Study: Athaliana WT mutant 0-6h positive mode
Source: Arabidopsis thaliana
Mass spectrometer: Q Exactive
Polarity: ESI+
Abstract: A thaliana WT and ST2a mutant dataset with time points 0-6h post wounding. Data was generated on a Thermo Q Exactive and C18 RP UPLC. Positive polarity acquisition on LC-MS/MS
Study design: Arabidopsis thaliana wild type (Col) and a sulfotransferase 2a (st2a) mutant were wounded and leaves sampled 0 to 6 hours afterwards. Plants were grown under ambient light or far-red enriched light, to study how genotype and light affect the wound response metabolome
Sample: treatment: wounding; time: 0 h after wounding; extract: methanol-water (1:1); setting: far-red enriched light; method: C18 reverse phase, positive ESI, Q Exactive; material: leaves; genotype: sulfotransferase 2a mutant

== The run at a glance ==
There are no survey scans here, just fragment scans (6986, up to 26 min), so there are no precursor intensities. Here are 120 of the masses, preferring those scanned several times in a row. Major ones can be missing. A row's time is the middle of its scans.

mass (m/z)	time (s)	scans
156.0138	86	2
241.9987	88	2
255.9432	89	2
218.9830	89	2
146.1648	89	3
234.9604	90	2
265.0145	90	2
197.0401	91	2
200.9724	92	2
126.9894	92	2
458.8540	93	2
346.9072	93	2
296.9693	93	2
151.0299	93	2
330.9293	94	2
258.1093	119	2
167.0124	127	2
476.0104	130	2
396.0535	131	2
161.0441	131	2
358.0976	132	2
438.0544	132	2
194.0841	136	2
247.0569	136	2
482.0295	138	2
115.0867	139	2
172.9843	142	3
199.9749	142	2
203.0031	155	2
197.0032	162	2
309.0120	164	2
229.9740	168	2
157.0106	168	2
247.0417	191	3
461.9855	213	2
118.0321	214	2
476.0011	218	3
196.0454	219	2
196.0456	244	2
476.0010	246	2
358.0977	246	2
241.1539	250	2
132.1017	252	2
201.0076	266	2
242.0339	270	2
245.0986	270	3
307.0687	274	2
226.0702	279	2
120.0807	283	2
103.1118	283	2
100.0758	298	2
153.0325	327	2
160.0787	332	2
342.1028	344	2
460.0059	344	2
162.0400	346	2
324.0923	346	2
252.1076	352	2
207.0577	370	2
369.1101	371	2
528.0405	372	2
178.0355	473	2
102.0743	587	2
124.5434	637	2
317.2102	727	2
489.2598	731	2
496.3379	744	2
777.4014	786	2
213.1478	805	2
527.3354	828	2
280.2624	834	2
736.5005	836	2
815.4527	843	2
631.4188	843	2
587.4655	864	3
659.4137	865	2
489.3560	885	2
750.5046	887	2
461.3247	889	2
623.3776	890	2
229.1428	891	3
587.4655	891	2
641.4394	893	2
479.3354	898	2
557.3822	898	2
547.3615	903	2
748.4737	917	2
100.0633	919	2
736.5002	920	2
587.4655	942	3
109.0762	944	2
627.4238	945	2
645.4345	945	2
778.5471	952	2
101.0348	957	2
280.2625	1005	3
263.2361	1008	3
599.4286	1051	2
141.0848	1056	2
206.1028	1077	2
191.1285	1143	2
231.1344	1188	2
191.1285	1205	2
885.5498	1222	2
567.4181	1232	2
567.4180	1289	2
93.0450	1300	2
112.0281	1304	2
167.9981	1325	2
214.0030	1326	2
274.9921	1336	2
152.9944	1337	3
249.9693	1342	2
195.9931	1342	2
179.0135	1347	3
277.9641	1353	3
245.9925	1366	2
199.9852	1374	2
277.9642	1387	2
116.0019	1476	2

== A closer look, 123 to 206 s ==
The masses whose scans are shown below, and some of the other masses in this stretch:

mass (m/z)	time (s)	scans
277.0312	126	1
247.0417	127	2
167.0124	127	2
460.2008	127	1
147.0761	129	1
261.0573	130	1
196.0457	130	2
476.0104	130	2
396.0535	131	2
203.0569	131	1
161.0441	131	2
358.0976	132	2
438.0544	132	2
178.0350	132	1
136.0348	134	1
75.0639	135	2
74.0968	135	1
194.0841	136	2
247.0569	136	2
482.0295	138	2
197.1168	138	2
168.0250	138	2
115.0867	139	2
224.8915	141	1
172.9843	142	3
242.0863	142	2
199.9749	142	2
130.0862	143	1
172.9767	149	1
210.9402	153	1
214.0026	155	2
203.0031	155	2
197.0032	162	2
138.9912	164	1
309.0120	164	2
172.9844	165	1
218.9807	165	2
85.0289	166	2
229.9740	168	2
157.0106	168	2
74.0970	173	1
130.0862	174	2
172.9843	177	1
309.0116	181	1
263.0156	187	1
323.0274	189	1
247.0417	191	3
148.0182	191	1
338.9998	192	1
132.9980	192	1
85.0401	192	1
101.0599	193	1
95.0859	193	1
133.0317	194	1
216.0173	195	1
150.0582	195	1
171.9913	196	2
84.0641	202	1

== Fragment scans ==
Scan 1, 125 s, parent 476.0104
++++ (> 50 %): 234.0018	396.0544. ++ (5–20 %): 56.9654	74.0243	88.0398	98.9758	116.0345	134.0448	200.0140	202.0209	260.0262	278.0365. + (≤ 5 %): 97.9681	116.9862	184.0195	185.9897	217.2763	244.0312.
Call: Tentatively Glucoraphanin, C[S+]([O-])CCCCC(=NOS(=O)(=O)O)SC1OC(CO)C(O)C(O)C1O or a related isomer (C12H23NO10S3, [M+K]+). Confidence 0.69. Likely class: Organooxygen compounds.
Peaks:
- 396.0544: C12H23KNO7S2+ (SO3 lost)
- 278.0365: C6H16NO7S2+
- 260.0262: C6H14NO6S2+
- 202.0209: C4H12NO4S2+
- 200.0140: C6H11KNO2S+
- 134.0448: C4H8NO4+
- 116.0345: C4H6NO3+
- 98.9758: H3O4S+
- 88.0398: C3H6NO2+
- 74.0243: C2H4NO2+
Possible structures for C12H23NO10S3 [M+K]+ (probability):
- 0.33 Glucoraphanin, C[S+]([O-])CCCCC(=NOS(=O)(=O)O)SC1OC(CO)C(O)C(O)C1O
- 0.67 other

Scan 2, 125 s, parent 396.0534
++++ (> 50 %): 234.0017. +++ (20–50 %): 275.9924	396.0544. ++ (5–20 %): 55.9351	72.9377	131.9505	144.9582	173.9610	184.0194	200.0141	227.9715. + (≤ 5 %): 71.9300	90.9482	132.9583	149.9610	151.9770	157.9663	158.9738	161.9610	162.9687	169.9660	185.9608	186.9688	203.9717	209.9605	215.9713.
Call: Likely formula C12H23NO7S2 ([M+K]+, ion C12H23KNO7S2+). Confidence 0.87. Likely class: Organooxygen compounds. Another ion of the same compound would help confirm this.
Peaks:
- 396.0544: C12H23KNO7S2+ (precursor)
- 275.9924: C11H11KNOS2+
- 200.0141: C6H11KNO2S+
- 184.0194: C6H11KNOS+

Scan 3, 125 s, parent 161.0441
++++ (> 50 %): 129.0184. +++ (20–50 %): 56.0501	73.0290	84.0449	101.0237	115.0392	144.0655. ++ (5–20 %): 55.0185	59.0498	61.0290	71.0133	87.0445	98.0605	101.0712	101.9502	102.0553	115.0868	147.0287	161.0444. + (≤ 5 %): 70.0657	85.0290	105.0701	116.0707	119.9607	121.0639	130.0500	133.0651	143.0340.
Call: Likely formula C6H8O5 ([M+H]+, ion C6H9O5+). Confidence 0.83.
Peaks:
- 161.0444: C6H9O5+ (precursor)
- 147.0287: C5H7O5+ (CH2 lost)
- 129.0184: C5H5O4+ (CH4O lost)
- 115.0392: C5H7O3+ (CH2O2 lost)
- 101.0237: C4H5O3+ (C2H4O2 lost)
- 87.0445: C4H7O2+ (C2H2O3 lost)
- 73.0290: C3H5O2+ (C3H4O3 lost)
- 71.0133: C3H3O2+ (C3H6O3 lost)
- 61.0290: C2H5O2+
- 59.0498: C3H7O+
- 55.0185: C3H3O+
Possible structures for C6H8O5 [M+H]+ (probability):
- 0.08 2-hydroxy-3,4-dimethoxy-2H-furan-5-one, COC1=C(OC)C(O)OC1=O
- 0.05 COC1=C(O)C(=O)OC1OC (in silico)
- 0.87 other

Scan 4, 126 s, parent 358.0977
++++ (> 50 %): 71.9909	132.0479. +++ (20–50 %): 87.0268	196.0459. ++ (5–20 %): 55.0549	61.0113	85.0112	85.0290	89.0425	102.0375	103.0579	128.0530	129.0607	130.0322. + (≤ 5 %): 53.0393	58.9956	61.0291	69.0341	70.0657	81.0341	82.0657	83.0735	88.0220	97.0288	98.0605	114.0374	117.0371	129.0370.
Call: Appears at about the same time as scan 2, and the two masses fit one molecule, C12H23NO7S2, as [M+K]+ there and [M+H]+ here. [M+H]+ of C12H23NO7S2; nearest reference CS(=O)CCCCC(=NO)SC1OC(CO)C(O)C(O)C1O, or a close isomer.
Peaks:
- 132.0479: C5H10NOS+
- 130.0322: C5H8NOS+
- 128.0530: C6H10NS+
- 103.0579: C5H11S+
- 102.0375: C4H8NS+
- 98.0605: C5H8NO+
- 97.0288: C5H5O2+
- 88.0220: C3H6NS+
- 87.0268: C4H7S+
- 85.0112: C4H5S+
- 81.0341: C5H5O+
- 61.0113: C2H5S+

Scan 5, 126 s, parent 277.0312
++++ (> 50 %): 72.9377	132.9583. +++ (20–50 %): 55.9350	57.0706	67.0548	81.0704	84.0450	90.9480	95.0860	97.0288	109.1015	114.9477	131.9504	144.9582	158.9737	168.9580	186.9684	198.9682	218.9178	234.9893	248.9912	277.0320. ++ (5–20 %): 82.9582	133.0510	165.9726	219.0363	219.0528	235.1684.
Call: Low-mass fragments fit 97.0288 C5H5O2+, 67.0548 C5H7+, 57.0706 C4H9+.

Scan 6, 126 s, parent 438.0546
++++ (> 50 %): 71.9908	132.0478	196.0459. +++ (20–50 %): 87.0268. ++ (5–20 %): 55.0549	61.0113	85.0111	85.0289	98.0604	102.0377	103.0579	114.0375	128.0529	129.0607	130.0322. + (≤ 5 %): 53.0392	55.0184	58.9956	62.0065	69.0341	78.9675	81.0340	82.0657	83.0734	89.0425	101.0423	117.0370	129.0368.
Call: Elutes with scan 1, and together they fit one molecule, C12H23NO10S3, as [M+K]+ there and [M+H]+ here. C12H23NO10S3, seen as [M+H]+. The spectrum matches Glucoraphanin, CS(=O)CCCCC(=NOS(=O)(=O)O)SC1OC(CO)C(O)C(O)C1O (MSI level 2). Belongs to Organic oxygen compounds > Organooxygen compounds.
Peaks:
- 132.0478: C5H10NOS+
- 130.0322: C5H8NOS+
- 129.0368: C6H9OS+
- 128.0529: C6H10NS+
- 117.0370: C5H9OS+
- 114.0375: C5H8NS+
- 103.0579: C5H11S+
- 102.0377: C4H8NS+
- 101.0423: C5H9S+
- 98.0604: C5H8NO+
- 89.0425: C4H9S+
- 87.0268: C4H7S+
- 85.0289: C4H5O2+
- 85.0111: C4H5S+
- 82.0657: C5H8N+
- 81.0340: C5H5O+
- 78.9675: CH3S2+
- 71.9908: C2H2NS+
- 62.0065: CH4NS+
- 61.0113: C2H5S+
- 55.0549: C4H7+
- 55.0184: C3H3O+
- 53.0392: C4H5+

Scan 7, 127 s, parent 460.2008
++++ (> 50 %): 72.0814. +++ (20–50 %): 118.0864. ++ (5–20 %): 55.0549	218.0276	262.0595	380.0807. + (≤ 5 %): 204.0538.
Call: Low-mass fragments fit 118.0864 C5H12NO2+, 72.0814 C4H10N+, 55.0549 C4H7+.

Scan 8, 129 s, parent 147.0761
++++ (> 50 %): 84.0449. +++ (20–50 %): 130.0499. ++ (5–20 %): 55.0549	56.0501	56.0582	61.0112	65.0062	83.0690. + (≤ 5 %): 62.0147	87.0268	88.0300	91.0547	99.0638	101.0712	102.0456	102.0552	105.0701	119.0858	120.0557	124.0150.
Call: Tentatively Glutamine, NC(=O)CCC(N)C(=O)O (C5H10N2O3, [M+H]+). Confidence 0.51.
Peaks:
- 130.0499: C5H8NO3+ (NH3 lost)
- 84.0449: C4H6NO+ (CH5NO2 lost)
- 56.0501: C3H6N+ (C2H5NO3 lost)
- 55.0549: C4H7+ (CH4N2O3 lost)
Possible structures for C5H10N2O3 [M+H]+ (probability):
- 0.51 Glutamine, NC(=O)CCC(N)C(=O)O
- 0.49 other

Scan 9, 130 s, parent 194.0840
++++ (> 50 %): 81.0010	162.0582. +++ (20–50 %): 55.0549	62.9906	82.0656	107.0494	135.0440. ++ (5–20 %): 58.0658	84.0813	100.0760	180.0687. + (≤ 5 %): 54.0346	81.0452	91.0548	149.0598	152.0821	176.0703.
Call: Likely formula C7H15NO3S ([M+H]+, ion C7H16NO3S+). Confidence 0.84.
Peaks:
- 180.0687: C6H14NO3S+ (CH2 lost)
- 162.0582: C6H12NO2S+ (CH4O lost)
- 107.0494: C7H7O+
- 100.0760: C5H10NO+ (C2H6O2S lost)
- 84.0813: C5H10N+
- 82.0656: C5H8N+
- 81.0010: CH5O2S+
- 62.9906: CH3OS+
- 58.0658: C3H8N+
- 55.0549: C4H7+

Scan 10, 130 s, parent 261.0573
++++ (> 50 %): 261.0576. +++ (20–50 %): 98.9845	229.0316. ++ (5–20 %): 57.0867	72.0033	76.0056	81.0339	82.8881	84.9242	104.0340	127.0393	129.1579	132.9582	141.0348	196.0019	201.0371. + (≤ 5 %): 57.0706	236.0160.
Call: Best ion formula, uncertain: C8H14NaO8+. This scan alone may not settle the call. Confidence 0.69.
Peaks:
- 261.0576: C8H14NaO8+ (precursor)
- 229.0316: C7H10NaO7+ (CH4O lost)
- 201.0371: C6H10NaO6+ (C2H4O2 lost)
- 127.0393: C6H7O3+
- 81.0339: C5H5O+
- 57.0706: C4H9+

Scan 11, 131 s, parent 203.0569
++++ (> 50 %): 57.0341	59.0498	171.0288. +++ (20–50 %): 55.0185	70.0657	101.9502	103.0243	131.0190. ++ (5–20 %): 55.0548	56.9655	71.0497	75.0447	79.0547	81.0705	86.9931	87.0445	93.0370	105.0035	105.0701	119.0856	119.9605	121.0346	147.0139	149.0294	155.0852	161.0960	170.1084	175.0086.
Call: Low-mass fragments fit 87.0445 C4H7O2+, 81.0705 C6H9+, 79.0547 C6H7+, 75.0447 C3H7O2+, 71.0497 C4H7O+, 70.0657 C4H8N+, 59.0498 C3H7O+, 57.0341 C3H5O+, 55.0548 C4H7+, 55.0185 C3H3O+. Often a marker: 70.0657 (proline immonium); isomers are possible.

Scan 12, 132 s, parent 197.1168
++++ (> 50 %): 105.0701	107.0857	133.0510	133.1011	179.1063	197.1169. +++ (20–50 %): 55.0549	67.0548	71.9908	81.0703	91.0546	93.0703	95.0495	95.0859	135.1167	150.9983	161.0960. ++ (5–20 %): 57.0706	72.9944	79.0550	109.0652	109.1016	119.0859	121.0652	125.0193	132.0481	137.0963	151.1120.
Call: Likely formula C11H16O3 ([M+H]+, ion C11H17O3+). Confidence 0.74.
Peaks:
- 197.1169: C11H17O3+ (precursor)
- 179.1063: C11H15O2+ (H2O lost)
- 161.0960: C11H13O+ (2 H2O lost)
- 151.1120: C10H15O+ (CH2O2 lost)
- 137.0963: C9H13O+ (C2H4O2 lost)
- 135.1167: C10H15+ (CH2O3 lost)
- 133.1011: C10H13+ (CH2O2 + H2O lost)
- 121.0652: C8H9O+ (C3H8O2 lost)
- 119.0859: C9H11+ (C2H6O3 lost)
- 109.1016: C8H13+ (C3H4O3 lost)
- 109.0652: C7H9O+ (C4H8O2 lost)
- 107.0857: C8H11+ (C3H6O3 lost)
- 105.0701: C8H9+ (C3H8O3 lost)
- 95.0859: C7H11+
- 95.0495: C6H7O+
- 93.0703: C7H9+
- 91.0546: C7H7+
- 81.0703: C6H9+
- 79.0550: C6H7+
- 67.0548: C5H7+
- 57.0706: C4H9+
- 55.0549: C4H7+
Possible structures for C11H16O3 [M+H]+ (probability):
- 0.17 Loliolide, CC1(C)CC(O)CC2(C)OC(=O)C=C12
- 0.07 8-ethyl-8-hydroxy-4-oxatricyclo[5.2.1.02,6]decan-3-one, CCC1(O)CC2CC1C1COC(=O)C21
- 0.05 8-ethyl-9-hydroxy-4-oxatricyclo[5.2.1.02,6]decan-3-one, CCC1C(O)C2CC1C1COC(=O)C21
- 0.05 9-ethyl-9-hydroxy-4-oxatricyclo[5.2.1.02,6]decan-3-one, CCC1(O)CC2CC1C1C(=O)OCC21
- 0.04 9-ethyl-8-hydroxy-4-oxatricyclo[5.2.1.02,6]decan-3-one, CCC1C(O)C2CC1C1C(=O)OCC21
- 0.62 other

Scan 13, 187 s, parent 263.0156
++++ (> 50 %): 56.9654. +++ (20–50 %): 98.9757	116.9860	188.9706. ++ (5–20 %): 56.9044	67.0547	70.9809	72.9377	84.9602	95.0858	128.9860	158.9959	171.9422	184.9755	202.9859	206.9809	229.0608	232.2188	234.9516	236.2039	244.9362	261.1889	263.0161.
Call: Likely inorganic or metal-containing ion. Confidence 0.80.

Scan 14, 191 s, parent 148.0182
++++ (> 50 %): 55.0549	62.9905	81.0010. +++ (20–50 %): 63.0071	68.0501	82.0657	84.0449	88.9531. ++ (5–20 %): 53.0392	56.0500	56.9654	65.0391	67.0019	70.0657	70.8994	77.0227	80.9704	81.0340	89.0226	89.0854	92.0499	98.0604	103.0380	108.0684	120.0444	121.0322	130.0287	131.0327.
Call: Low-mass fragments fit 84.0449 C4H6NO+, 81.0340 C5H5O+, 68.0501 C4H6N+, 65.0391 C5H5+, 56.0500 C3H6N+, 55.0549 C4H7+, 53.0392 C4H5+. Often a marker: 84.0449 (glutamate or glutamine fragment); isomers are possible.

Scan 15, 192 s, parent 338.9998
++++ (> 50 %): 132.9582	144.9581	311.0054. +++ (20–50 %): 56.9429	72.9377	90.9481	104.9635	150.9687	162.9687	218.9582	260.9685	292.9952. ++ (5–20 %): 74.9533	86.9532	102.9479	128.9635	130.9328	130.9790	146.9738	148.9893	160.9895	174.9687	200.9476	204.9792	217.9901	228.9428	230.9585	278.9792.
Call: Likely inorganic or metal-containing ion. Confidence 0.80.

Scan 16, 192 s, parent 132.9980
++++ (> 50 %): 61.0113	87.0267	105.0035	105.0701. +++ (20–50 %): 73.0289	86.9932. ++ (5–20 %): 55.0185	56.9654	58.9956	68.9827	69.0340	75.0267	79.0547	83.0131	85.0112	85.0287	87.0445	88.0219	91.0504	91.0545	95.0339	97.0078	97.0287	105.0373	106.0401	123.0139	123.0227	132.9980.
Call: Mass differences fit CO to 105.0035, CH2O2 to 86.9932, CH2O2 + H2O to 68.9827.

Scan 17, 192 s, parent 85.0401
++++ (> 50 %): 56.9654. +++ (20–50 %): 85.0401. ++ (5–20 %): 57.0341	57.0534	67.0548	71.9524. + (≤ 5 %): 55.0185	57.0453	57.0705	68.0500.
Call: Low-mass fragments fit 57.0341 C3H5O+.

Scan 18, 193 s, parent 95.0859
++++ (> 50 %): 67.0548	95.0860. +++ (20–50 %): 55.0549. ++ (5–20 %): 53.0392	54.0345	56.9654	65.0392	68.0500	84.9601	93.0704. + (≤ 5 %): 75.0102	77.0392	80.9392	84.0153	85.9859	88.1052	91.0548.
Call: Mass differences fit C2H4 to 67.0548. Low-mass fragments fit 93.0704 C7H9+, 67.0548 C5H7+, 65.0392 C5H5+, 55.0549 C4H7+, 53.0392 C4H5+.

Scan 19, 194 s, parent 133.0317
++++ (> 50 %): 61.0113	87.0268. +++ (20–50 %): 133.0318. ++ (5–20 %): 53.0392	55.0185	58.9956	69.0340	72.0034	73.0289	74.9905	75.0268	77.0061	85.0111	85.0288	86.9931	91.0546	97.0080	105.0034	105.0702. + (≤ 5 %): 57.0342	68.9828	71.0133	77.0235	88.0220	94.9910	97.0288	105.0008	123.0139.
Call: Best ion formula, uncertain: C5H9O2S+. Confidence 0.76.
Peaks:
- 133.0318: C5H9O2S+ (precursor)
- 97.0288: C5H5O2+
- 87.0268: C4H7S+ (CH2O2 lost)
- 85.0288: C4H5O2+ (CH4S lost)
- 85.0111: C4H5S+ (CH4O2 lost)
- 77.0061: C2H5OS+ (C3H4O lost)
- 75.0268: C3H7S+ (C2H2O2 lost)
- 74.9905: C2H3OS+ (C3H6O lost)
- 73.0289: C3H5O2+ (C2H4S lost)
- 69.0340: C4H5O+ (CH4OS lost)
- 61.0113: C2H5S+ (C3H4O2 lost)
- 58.9956: C2H3S+ (C3H6O2 lost)
- 55.0185: C3H3O+ (C2H6OS lost)
- 53.0392: C4H5+ (CH4O2S lost)

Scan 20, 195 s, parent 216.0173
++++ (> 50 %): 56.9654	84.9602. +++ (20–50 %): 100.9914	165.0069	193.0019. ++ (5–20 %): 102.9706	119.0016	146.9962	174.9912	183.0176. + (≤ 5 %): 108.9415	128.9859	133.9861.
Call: Likely calcium adduct ion: CaC6H10NO5+. Confidence 0.93.

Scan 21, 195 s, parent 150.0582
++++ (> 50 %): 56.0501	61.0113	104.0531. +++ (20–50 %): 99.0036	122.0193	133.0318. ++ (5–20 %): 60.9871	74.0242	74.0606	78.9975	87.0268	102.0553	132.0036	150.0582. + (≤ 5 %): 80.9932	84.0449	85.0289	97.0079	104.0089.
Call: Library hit: Methionine; C5H11NO2S; [M+H]+; CSCCC(N)C(=O)O. (Organic acids and derivatives > Carboxylic acids and derivatives).
Peaks:
- 150.0582: C5H12NO2S+ (precursor)
- 133.0318: C5H9O2S+ (NH3 lost)
- 104.0531: C4H10NS+ (CH2O2 lost)
- 102.0553: C4H8NO2+ (CH4S lost)
- 87.0268: C4H7S+ (CH5NO2 lost)
- 85.0289: C4H5O2+
- 84.0449: C4H6NO+
- 74.0606: C3H8NO+ (C2H4OS lost)
- 74.0242: C2H4NO2+ (C3H8S lost)
- 61.0113: C2H5S+ (C3H7NO2 lost)
- 56.0501: C3H6N+ (C2H6O2S lost)

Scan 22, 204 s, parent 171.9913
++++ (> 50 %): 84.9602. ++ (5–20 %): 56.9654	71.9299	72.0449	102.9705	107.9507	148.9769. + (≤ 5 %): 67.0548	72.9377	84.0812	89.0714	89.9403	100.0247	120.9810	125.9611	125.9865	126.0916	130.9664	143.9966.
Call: Likely inorganic or metal-containing ion. Confidence 0.80.

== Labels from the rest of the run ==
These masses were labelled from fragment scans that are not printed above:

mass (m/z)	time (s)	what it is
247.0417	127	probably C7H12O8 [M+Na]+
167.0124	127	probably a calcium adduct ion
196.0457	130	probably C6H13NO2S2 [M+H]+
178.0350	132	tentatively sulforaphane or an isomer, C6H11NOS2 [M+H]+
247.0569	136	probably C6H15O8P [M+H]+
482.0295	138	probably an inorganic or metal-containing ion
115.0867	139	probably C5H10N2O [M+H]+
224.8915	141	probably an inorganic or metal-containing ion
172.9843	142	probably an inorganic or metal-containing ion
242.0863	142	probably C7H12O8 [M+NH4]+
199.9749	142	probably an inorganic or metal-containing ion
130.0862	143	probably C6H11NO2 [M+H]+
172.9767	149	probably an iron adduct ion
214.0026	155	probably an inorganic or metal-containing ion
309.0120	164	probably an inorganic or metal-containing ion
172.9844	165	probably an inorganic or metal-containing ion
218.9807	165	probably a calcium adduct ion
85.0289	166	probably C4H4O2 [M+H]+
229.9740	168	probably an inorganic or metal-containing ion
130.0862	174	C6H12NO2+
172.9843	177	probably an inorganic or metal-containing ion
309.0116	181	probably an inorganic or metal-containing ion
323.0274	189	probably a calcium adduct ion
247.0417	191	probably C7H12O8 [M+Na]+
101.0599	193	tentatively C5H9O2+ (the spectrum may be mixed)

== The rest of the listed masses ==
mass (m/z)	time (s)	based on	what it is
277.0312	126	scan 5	unknown
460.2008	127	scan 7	unknown
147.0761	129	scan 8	tentatively Glutamine, C5H10N2O3 [M+H]+
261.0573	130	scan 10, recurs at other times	tentatively C8H14NaO8+ (perhaps background, or a peak's tail)
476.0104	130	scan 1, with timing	probably [M+K]+ of the molecule that gives 438.0544 (putatively Glucoraphanin)
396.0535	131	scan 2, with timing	probably [M+K]+ of the molecule that gives 358.0976 (tentatively CS(=O)CCCCC(=NO)SC1OC(CO)C(O)C(O)C1O or an isomer)
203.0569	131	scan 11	unknown
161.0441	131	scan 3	probably C6H8O5 [M+H]+
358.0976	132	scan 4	tentatively CS(=O)CCCCC(=NO)SC1OC(CO)C(O)C(O)C1O or an isomer, C12H23NO7S2 [M+H]+
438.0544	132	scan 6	putatively Glucoraphanin, C12H23NO10S3 [M+H]+
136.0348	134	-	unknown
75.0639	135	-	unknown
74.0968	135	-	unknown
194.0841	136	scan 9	probably C7H15NO3S [M+H]+
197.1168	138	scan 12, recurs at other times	probably C11H16O3 [M+H]+ (perhaps background, or a peak's tail)
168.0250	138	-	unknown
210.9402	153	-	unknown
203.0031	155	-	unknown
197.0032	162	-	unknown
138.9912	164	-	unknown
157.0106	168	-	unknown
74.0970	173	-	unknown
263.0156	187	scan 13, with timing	probably [M+K]+ of the molecule that gives 247.0417 (C7H12O8)
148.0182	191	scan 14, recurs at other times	unknown (perhaps background, or a peak's tail)
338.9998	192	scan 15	probably an inorganic or metal-containing ion
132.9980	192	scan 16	unknown
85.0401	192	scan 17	unknown
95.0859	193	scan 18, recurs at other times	unknown (perhaps background, or a peak's tail)
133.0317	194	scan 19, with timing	probably [M+H-NH3]+ of the molecule that gives 150.0582 (putatively Methionine)
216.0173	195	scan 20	probably a calcium adduct ion
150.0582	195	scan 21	putatively Methionine, C5H11NO2S [M+H]+
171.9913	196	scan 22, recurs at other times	probably an inorganic or metal-containing ion (perhaps background, or a peak's tail)
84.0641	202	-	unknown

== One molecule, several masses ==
- At 132 s, 2 masses probably come from one molecule, tentatively CS(=O)CCCCC(=NO)SC1OC(CO)C(O)C(O)C1O or an isomer (C12H23NO7S2): 358.0976 [M+H]+ and 396.0535 [M+K]+.
- At 132 s, 2 masses probably come from one molecule, putatively Glucoraphanin (C12H23NO10S3): 438.0544 [M+H]+ and 476.0104 [M+K]+.
- At 191 s, 2 masses probably come from one molecule, C7H12O8: 247.0417 [M+Na]+ and 263.0156 [M+K]+.
- At 195 s, 2 masses probably come from one molecule, putatively Methionine (C5H11NO2S): 150.0582 [M+H]+ and 133.0317 [M+H-NH3]+.